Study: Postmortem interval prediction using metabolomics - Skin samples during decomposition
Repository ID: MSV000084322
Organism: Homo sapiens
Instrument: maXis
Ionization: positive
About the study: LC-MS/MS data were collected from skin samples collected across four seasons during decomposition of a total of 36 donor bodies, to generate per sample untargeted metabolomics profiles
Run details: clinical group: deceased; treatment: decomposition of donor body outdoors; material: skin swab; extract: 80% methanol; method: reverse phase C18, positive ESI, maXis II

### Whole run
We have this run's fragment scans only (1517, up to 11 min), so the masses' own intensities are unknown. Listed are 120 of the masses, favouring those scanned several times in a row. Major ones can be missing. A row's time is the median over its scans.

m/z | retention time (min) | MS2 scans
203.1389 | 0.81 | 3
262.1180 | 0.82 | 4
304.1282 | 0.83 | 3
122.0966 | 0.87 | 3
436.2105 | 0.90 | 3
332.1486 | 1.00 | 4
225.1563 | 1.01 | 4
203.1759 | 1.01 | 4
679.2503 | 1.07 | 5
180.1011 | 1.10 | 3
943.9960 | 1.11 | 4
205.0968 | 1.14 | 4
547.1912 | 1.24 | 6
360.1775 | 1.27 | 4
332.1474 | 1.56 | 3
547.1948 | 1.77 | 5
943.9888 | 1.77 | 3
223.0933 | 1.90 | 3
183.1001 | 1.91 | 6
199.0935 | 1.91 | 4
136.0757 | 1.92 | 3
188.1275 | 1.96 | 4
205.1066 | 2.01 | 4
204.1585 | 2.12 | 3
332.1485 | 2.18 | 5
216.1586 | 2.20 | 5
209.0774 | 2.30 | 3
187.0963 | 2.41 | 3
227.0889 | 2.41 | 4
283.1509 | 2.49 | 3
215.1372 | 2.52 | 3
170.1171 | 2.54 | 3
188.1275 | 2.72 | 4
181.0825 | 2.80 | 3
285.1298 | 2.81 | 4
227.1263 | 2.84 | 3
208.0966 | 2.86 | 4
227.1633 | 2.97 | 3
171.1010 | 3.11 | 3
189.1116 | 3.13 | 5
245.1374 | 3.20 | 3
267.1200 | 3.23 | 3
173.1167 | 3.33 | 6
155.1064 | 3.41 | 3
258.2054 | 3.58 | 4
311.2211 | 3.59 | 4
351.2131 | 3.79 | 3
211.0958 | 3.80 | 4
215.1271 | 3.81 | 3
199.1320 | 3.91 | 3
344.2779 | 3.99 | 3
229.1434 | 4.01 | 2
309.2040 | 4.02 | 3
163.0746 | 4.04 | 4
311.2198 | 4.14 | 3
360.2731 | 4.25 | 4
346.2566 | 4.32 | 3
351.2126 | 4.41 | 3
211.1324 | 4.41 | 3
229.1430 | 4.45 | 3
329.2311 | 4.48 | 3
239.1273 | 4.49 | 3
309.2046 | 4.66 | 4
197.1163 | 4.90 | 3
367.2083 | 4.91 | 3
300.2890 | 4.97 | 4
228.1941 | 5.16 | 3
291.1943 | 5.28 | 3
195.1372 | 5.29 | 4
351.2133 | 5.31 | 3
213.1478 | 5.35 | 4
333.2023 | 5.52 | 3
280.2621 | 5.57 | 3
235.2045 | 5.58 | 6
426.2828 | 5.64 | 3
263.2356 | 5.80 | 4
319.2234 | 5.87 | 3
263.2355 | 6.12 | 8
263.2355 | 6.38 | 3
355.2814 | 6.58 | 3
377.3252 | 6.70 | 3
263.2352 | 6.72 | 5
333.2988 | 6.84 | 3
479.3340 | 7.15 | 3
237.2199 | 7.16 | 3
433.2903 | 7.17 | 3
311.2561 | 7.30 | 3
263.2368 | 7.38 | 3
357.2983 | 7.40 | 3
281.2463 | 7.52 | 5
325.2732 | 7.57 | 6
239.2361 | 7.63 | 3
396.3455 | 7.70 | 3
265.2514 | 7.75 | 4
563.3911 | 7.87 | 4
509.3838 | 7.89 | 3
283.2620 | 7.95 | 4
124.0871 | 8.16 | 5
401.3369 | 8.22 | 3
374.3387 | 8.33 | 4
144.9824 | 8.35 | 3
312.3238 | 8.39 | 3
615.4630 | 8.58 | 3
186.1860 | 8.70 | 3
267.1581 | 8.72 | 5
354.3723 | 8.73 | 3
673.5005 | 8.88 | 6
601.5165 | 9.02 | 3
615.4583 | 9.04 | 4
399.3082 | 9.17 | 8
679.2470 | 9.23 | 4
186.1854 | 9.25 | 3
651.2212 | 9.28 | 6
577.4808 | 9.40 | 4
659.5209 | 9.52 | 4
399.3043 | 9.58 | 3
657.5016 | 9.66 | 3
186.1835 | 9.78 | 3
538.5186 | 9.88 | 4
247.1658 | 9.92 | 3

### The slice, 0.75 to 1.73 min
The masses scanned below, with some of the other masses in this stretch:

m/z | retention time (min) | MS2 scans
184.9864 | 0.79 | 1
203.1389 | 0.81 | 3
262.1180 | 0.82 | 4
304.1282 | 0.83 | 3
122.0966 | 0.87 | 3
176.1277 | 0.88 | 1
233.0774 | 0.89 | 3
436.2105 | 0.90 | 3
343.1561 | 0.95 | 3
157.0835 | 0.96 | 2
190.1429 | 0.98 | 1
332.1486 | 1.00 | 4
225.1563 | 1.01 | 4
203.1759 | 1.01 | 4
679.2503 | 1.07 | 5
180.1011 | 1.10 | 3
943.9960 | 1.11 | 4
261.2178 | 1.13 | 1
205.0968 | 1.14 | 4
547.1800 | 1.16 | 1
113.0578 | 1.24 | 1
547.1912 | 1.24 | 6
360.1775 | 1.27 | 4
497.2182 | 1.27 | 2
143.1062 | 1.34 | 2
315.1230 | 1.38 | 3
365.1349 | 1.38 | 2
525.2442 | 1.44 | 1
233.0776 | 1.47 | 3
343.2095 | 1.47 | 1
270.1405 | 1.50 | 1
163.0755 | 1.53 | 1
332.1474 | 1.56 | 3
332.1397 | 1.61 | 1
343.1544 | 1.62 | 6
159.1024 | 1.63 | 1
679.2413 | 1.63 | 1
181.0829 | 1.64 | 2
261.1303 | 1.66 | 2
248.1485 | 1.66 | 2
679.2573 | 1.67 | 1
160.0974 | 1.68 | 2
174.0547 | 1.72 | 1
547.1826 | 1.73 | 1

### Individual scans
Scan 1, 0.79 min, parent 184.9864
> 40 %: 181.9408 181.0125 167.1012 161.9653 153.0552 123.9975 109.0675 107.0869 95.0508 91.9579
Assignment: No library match. No formula scored well.

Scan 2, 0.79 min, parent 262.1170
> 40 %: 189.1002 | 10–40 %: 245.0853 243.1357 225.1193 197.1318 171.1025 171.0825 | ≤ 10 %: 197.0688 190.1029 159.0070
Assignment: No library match. Ranked ion formulas (unconfirmed): C11H21NO4P+ 0.09.

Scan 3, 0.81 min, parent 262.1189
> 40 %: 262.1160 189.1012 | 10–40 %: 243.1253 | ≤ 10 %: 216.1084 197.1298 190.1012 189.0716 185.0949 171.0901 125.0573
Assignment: Tentative composition C13H16N3O3+.
Assigned peaks: m/z 171.0901 C11H11N2+ | m/z 189.1012 C11H13N2O+ | m/z 262.1160 C13H16N3O3+ (precursor)

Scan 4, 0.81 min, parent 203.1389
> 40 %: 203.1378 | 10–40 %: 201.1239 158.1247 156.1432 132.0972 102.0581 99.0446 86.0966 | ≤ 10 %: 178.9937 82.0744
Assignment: Ion formula C9H19N2O3+; adduct and structure open. This scan alone may not settle the call.

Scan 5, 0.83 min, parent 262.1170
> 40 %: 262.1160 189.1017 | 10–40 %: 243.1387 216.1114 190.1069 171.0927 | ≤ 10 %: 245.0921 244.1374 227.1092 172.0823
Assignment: Tentative composition C13H16N3O3+.
Assigned peaks: m/z 171.0927 C11H11N2+ | m/z 189.1017 C11H13N2O+ | m/z 216.1114 C12H14N3O+ | m/z 245.0921 C13H13N2O3+ | m/z 262.1160 C13H16N3O3+ (precursor)

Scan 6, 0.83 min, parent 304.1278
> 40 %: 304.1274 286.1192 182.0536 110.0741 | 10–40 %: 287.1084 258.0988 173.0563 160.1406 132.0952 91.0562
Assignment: Ion formula C15H18N3O4+; adduct and structure open. This scan alone may not settle the call.

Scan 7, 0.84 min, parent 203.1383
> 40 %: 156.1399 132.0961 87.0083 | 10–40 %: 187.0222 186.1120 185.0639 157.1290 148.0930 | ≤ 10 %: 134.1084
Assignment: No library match. No formula scored well. Mass differences fit NH3 to 186.1120. By mass alone: 156.1399 C9H18NO+, 87.0083 C3H3O3+.

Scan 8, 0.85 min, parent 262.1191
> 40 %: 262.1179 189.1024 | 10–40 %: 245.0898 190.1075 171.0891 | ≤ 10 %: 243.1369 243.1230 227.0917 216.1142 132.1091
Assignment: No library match. Ranked ion formulas (unconfirmed): C13H16N3O3+ 0.84. If right, neutral C13H15N3O3, [M+H]+. If C13H16N3O3+: peaks explained: 245.0898 C13H13N2O3+, 216.1142 C12H14N3O+, 189.1024 C11H13N2O+.

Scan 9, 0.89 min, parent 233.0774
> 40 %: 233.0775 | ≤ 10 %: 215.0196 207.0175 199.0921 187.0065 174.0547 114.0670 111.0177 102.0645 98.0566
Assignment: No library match. No formula scored well. Mass differences fit H2S to 199.0921. By mass alone: 111.0177 C4H3N2O2+, 102.0645 C3H8N3O+.

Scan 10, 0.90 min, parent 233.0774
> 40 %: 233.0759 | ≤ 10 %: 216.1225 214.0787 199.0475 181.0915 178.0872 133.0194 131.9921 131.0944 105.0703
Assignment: Tentative composition C11H14NaO4+. Another ion of the same compound would help confirm this.

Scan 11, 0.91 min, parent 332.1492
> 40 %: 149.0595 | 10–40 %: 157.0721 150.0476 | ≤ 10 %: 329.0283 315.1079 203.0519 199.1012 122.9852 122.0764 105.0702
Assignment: Ion formula C18H22NO5+; adduct and structure open. This scan alone may not settle the call.
Assigned peaks: m/z 105.0702 C8H9+ | m/z 149.0595 C9H9O2+

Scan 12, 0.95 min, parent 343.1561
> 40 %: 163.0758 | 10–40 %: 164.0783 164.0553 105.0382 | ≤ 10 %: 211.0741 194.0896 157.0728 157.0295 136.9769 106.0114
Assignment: [M+H]+ of C20H22O5; best candidate, uncertain: Di(propylene glycol) dibenzoate, CC(COCC(C)OC(=O)c1ccccc1)OC(=O)c1ccccc1.
Structure candidates for C20H22O5 [M+H]+, most likely first: 57% Di(propylene glycol) dibenzoate, CC(COCC(C)OC(=O)c1ccccc1)OC(=O)c1ccccc1 | 5% 2-(2-benzoyloxypropoxy)propyl benzoate, CC(COC(=O)c1ccccc1)OCC(C)OC(=O)c1ccccc1 | 4% 3-(3-benzoyloxypropoxy)propyl benzoate, O=C(OCCCOCCCOC(=O)c1ccccc1)c1ccccc1 | 34% something else
Assigned peaks: m/z 163.0758 C10H11O2+ | m/z 211.0741 C14H11O2+

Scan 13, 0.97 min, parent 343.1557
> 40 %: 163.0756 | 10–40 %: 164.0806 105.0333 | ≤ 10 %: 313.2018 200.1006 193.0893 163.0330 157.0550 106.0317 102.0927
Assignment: [M+H]+ of C20H22O5; best candidate, uncertain: Di(propylene glycol) dibenzoate, CC(COCC(C)OC(=O)c1ccccc1)OC(=O)c1ccccc1. This scan alone may not settle the call.
Structure candidates for C20H22O5 [M+H]+, most likely first: 59% Di(propylene glycol) dibenzoate, CC(COCC(C)OC(=O)c1ccccc1)OC(=O)c1ccccc1 | 7% 2-(2-benzoyloxypropoxy)propyl benzoate, CC(COC(=O)c1ccccc1)OCC(C)OC(=O)c1ccccc1 | 4% 3-(3-benzoyloxypropoxy)propyl benzoate, O=C(OCCCOCCCOC(=O)c1ccccc1)c1ccccc1 | 30% something else
Assigned peaks: m/z 105.0333 C7H5O+ | m/z 163.0756 C10H11O2+

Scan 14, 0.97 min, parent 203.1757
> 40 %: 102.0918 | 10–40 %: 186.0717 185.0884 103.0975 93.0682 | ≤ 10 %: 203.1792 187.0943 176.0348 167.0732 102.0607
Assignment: Tentative composition C10H23N2O2+.
Assigned peaks: m/z 93.0682 C7H9+ | m/z 102.0918 C5H12NO+

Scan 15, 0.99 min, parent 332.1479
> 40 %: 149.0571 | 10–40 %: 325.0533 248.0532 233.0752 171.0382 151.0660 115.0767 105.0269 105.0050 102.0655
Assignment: Ion formula C18H22NO5+; adduct and structure open. This scan alone may not settle the call. Much of the strong signal is not assigned to this ion.

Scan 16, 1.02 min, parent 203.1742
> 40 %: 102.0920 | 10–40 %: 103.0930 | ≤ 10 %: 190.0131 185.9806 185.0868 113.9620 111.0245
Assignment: Tentative composition C10H23N2O2+.
Assigned peaks: m/z 102.0920 C5H12NO+

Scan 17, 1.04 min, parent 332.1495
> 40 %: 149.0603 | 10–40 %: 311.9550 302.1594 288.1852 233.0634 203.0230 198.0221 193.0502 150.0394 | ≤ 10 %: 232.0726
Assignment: Ion formula C18H22NO5+; adduct and structure open. This scan alone may not settle the call.
Assigned peaks: m/z 149.0603 C9H9O2+ | m/z 150.0394 C4H8NO5+ | m/z 193.0502 C10H9O4+

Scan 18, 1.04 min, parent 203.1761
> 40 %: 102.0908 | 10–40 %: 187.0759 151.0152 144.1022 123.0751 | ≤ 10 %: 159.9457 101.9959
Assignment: Possibly a dimer of the ion at 102.0908. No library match. Ranked ion formulas (unconfirmed): C10H23N2O2+ 0.10. Mass differences fit C3H9N to 144.1022.

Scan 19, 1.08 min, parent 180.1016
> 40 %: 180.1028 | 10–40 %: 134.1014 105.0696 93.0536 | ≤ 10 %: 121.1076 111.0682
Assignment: Likely formula C10H13NO2 ([M+H]+, ion C10H14NO2+).

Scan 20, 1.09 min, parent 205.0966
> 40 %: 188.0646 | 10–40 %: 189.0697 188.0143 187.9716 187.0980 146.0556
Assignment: Ion formula C11H13N2O2+; adduct and structure open. This scan alone may not settle the call. Much of the strong signal is not assigned to this ion.

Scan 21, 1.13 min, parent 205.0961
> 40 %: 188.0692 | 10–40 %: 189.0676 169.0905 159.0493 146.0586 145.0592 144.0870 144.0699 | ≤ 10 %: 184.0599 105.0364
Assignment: [M+H]+ of C11H12N2O2, probably Tryptophan, NC(Cc1c[nH]c2ccccc12)C(=O)O.
Structure candidates for C11H12N2O2 [M+H]+, most likely first: 76% Tryptophan, NC(Cc1c[nH]c2ccccc12)C(=O)O | 3% 2-(1H-indol-3-ylmethylamino)acetic acid, O=C(O)CNCc1c[nH]c2ccccc12 | 21% something else
Assigned peaks: m/z 146.0586 C9H8NO+ | m/z 188.0692 C11H10NO2+ | m/z 189.0676 C10H9N2O2+

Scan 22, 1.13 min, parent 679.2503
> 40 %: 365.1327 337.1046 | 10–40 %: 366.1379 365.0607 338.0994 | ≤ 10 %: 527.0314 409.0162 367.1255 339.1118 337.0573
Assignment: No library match. Ranked ion formulas (unconfirmed): C33H44O13P+ 0.11.

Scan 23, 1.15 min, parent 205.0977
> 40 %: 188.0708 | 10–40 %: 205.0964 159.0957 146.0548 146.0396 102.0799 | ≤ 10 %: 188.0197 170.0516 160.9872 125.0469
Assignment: [M+H]+ of C11H12N2O2, probably Tryptophan, NC(Cc1c[nH]c2ccccc12)C(=O)O. This scan alone may not settle the call.
Structure candidates for C11H12N2O2 [M+H]+, most likely first: 75% Tryptophan, NC(Cc1c[nH]c2ccccc12)C(=O)O | 3% 2-(1H-indol-3-ylmethylamino)acetic acid, O=C(O)CNCc1c[nH]c2ccccc12 | 22% something else
Assigned peaks: m/z 188.0708 C11H10NO2+ | m/z 205.0964 C11H13N2O2+ (precursor)

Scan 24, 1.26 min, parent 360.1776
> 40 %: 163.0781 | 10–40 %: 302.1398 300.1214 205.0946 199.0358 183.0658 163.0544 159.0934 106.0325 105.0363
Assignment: Ion formula C20H26NO5+; adduct and structure open. This scan alone may not settle the call. Much of the strong signal is not assigned to this ion.

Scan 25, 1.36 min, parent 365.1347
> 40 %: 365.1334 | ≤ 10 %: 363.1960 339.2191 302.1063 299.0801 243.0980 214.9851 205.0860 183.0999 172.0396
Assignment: Tentative composition C20H22NaO5+. This scan alone may not settle the call.

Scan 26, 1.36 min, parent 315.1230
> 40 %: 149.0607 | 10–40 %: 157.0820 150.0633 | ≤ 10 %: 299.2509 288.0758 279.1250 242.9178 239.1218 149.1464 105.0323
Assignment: [M+H]+ of C18H18O5; best candidate, uncertain: Diethylene glycol dibenzoate, O=C(OCCOCCOC(=O)c1ccccc1)c1ccccc1. This scan alone may not settle the call.
Structure candidates for C18H18O5 [M+H]+, most likely first: 63% Diethylene glycol dibenzoate, O=C(OCCOCCOC(=O)c1ccccc1)c1ccccc1 | 37% something else
Assigned peaks: m/z 105.0323 C7H5O+ | m/z 149.0607 C9H9O2+

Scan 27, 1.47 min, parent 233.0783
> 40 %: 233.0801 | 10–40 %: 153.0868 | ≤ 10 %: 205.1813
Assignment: Ion formula C11H14NaO4+; adduct and structure open. Another ion of the same compound would help confirm this.

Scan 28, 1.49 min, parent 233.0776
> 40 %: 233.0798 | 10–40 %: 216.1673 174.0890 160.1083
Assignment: Ion formula C11H14NaO4+; adduct and structure open. Another ion of the same compound would help confirm this.

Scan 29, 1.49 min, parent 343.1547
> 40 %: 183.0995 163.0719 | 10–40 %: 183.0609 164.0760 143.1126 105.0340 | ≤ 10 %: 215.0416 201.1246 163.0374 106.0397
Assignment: Tentative composition C20H23O5+. This scan alone may not settle the call. Much of the strong signal is not assigned to this ion.

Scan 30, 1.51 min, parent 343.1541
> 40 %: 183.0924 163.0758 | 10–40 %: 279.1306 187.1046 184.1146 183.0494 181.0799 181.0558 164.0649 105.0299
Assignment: Tentative composition C20H23O5+. Much of the strong signal is not assigned to this ion.

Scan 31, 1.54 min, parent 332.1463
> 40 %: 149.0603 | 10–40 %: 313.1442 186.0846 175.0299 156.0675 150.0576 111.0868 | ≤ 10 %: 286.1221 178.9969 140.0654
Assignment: Likely formula C18H18O5 ([M+NH4]+, ion C18H22NO5+). This scan alone may not settle the call.
Structure candidates for C18H18O5 [M+NH4]+, most likely first: 32% Diethylene glycol dibenzoate, O=C(OCCOCCOC(=O)c1ccccc1)c1ccccc1 | 68% something else
Assigned peaks: m/z 149.0603 C9H9O2+

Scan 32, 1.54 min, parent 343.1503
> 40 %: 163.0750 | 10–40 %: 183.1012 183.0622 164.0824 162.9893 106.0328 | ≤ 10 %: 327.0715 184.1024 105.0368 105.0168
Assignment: [M+H]+ of C20H22O5; a weak lead is Di(propylene glycol) dibenzoate, CC(COCC(C)OC(=O)c1ccccc1)OC(=O)c1ccccc1 or something close to it.
Structure candidates for C20H22O5 [M+H]+, most likely first: 29% Di(propylene glycol) dibenzoate, CC(COCC(C)OC(=O)c1ccccc1)OC(=O)c1ccccc1 | 20% 2-(2-benzoyloxypropoxy)propyl benzoate, CC(COC(=O)c1ccccc1)OCC(C)OC(=O)c1ccccc1 | 10% 3-(3-benzoyloxypropoxy)propyl benzoate, O=C(OCCCOCCCOC(=O)c1ccccc1)c1ccccc1 | 4% 3-(2-benzoyloxypropoxy)propyl benzoate, CC(COCCCOC(=O)c1ccccc1)OC(=O)c1ccccc1 | 37% something else
Assigned peaks: m/z 105.0168 C3H5O4+ | m/z 163.0750 C10H11O2+ | m/z 183.1012 C10H15O3+

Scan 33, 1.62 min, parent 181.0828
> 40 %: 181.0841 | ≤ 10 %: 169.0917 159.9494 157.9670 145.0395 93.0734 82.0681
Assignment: Ion formula C8H14NaO3+; adduct and structure open. Another ion of the same compound would help confirm this.

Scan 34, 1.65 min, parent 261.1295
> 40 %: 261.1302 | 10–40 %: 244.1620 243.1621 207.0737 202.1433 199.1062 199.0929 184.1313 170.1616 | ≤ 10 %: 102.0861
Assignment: Tentative composition C10H22NaO6+. Another ion of the same compound would help confirm this.

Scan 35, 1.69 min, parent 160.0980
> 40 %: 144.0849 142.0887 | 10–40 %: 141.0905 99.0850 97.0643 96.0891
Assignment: Tentative composition C7H14NO3+. This scan alone may not settle the call.

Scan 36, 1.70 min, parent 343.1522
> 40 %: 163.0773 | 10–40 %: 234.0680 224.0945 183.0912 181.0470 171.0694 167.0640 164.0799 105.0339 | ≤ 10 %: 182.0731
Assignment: [M+H]+ of C20H22O5, probably Di(propylene glycol) dibenzoate, CC(COCC(C)OC(=O)c1ccccc1)OC(=O)c1ccccc1. Much of the strong signal is not assigned to this ion.

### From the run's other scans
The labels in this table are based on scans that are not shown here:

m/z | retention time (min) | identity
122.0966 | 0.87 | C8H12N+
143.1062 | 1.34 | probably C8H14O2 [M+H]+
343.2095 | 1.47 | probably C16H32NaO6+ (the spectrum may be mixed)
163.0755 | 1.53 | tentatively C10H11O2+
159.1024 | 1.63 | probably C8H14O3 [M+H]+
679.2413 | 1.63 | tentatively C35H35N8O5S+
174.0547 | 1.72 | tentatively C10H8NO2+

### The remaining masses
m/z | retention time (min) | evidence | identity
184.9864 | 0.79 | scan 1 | unassigned
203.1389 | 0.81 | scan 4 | probably C9H19N2O3+
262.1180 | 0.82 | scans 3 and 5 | tentatively C13H16N3O3+
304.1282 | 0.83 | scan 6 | probably C15H18N3O4+
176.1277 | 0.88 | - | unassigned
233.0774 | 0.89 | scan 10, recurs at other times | tentatively C11H14NaO4+ (perhaps background, or a peak's tail)
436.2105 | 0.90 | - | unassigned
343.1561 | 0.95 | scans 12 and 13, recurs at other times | tentatively Di(propylene glycol) dibenzoate, C20H22O5 [M+H]+, usually a lab contaminant (perhaps background, or a peak's tail)
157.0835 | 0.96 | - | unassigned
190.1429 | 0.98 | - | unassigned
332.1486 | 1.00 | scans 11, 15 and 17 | probably C18H22NO5+
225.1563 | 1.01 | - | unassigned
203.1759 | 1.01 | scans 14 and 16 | tentatively C10H23N2O2+
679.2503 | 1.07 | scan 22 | unassigned
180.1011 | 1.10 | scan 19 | probably C10H13NO2 [M+H]+
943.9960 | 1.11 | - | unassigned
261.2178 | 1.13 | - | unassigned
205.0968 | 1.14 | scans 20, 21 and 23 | likely Tryptophan, C11H12N2O2 [M+H]+
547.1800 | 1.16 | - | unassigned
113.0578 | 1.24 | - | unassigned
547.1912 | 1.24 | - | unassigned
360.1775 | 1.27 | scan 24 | probably C20H26NO5+ (the spectrum may be mixed)
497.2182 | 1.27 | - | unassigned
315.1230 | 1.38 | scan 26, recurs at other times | tentatively Diethylene glycol dibenzoate, C18H18O5 [M+H]+, usually a lab contaminant (perhaps background, or a peak's tail)
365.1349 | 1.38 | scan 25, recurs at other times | tentatively C20H22NaO5+ (perhaps background, or a peak's tail)
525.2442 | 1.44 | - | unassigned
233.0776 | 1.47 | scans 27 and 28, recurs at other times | probably C11H14NaO4+ (perhaps background, or a peak's tail)
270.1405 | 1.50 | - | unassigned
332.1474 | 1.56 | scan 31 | probably C18H18O5 [M+NH4]+
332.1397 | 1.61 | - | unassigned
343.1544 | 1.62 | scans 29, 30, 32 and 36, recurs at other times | likely Di(propylene glycol) dibenzoate, C20H22O5 [M+H]+ (the spectrum may be mixed), usually a lab contaminant (perhaps background, or a peak's tail)
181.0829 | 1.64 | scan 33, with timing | probably [M+Na]+ of the molecule that gives 159.1024 (C8H14O3)
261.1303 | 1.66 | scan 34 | tentatively C10H22NaO6+
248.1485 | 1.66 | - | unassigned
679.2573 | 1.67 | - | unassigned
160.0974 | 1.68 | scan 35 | tentatively C7H14NO3+
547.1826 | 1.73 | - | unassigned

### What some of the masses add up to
- At 1.63 min, 2 masses probably come from one molecule, C8H14O3: 159.1024 [M+H]+ and 181.0829 [M+Na]+.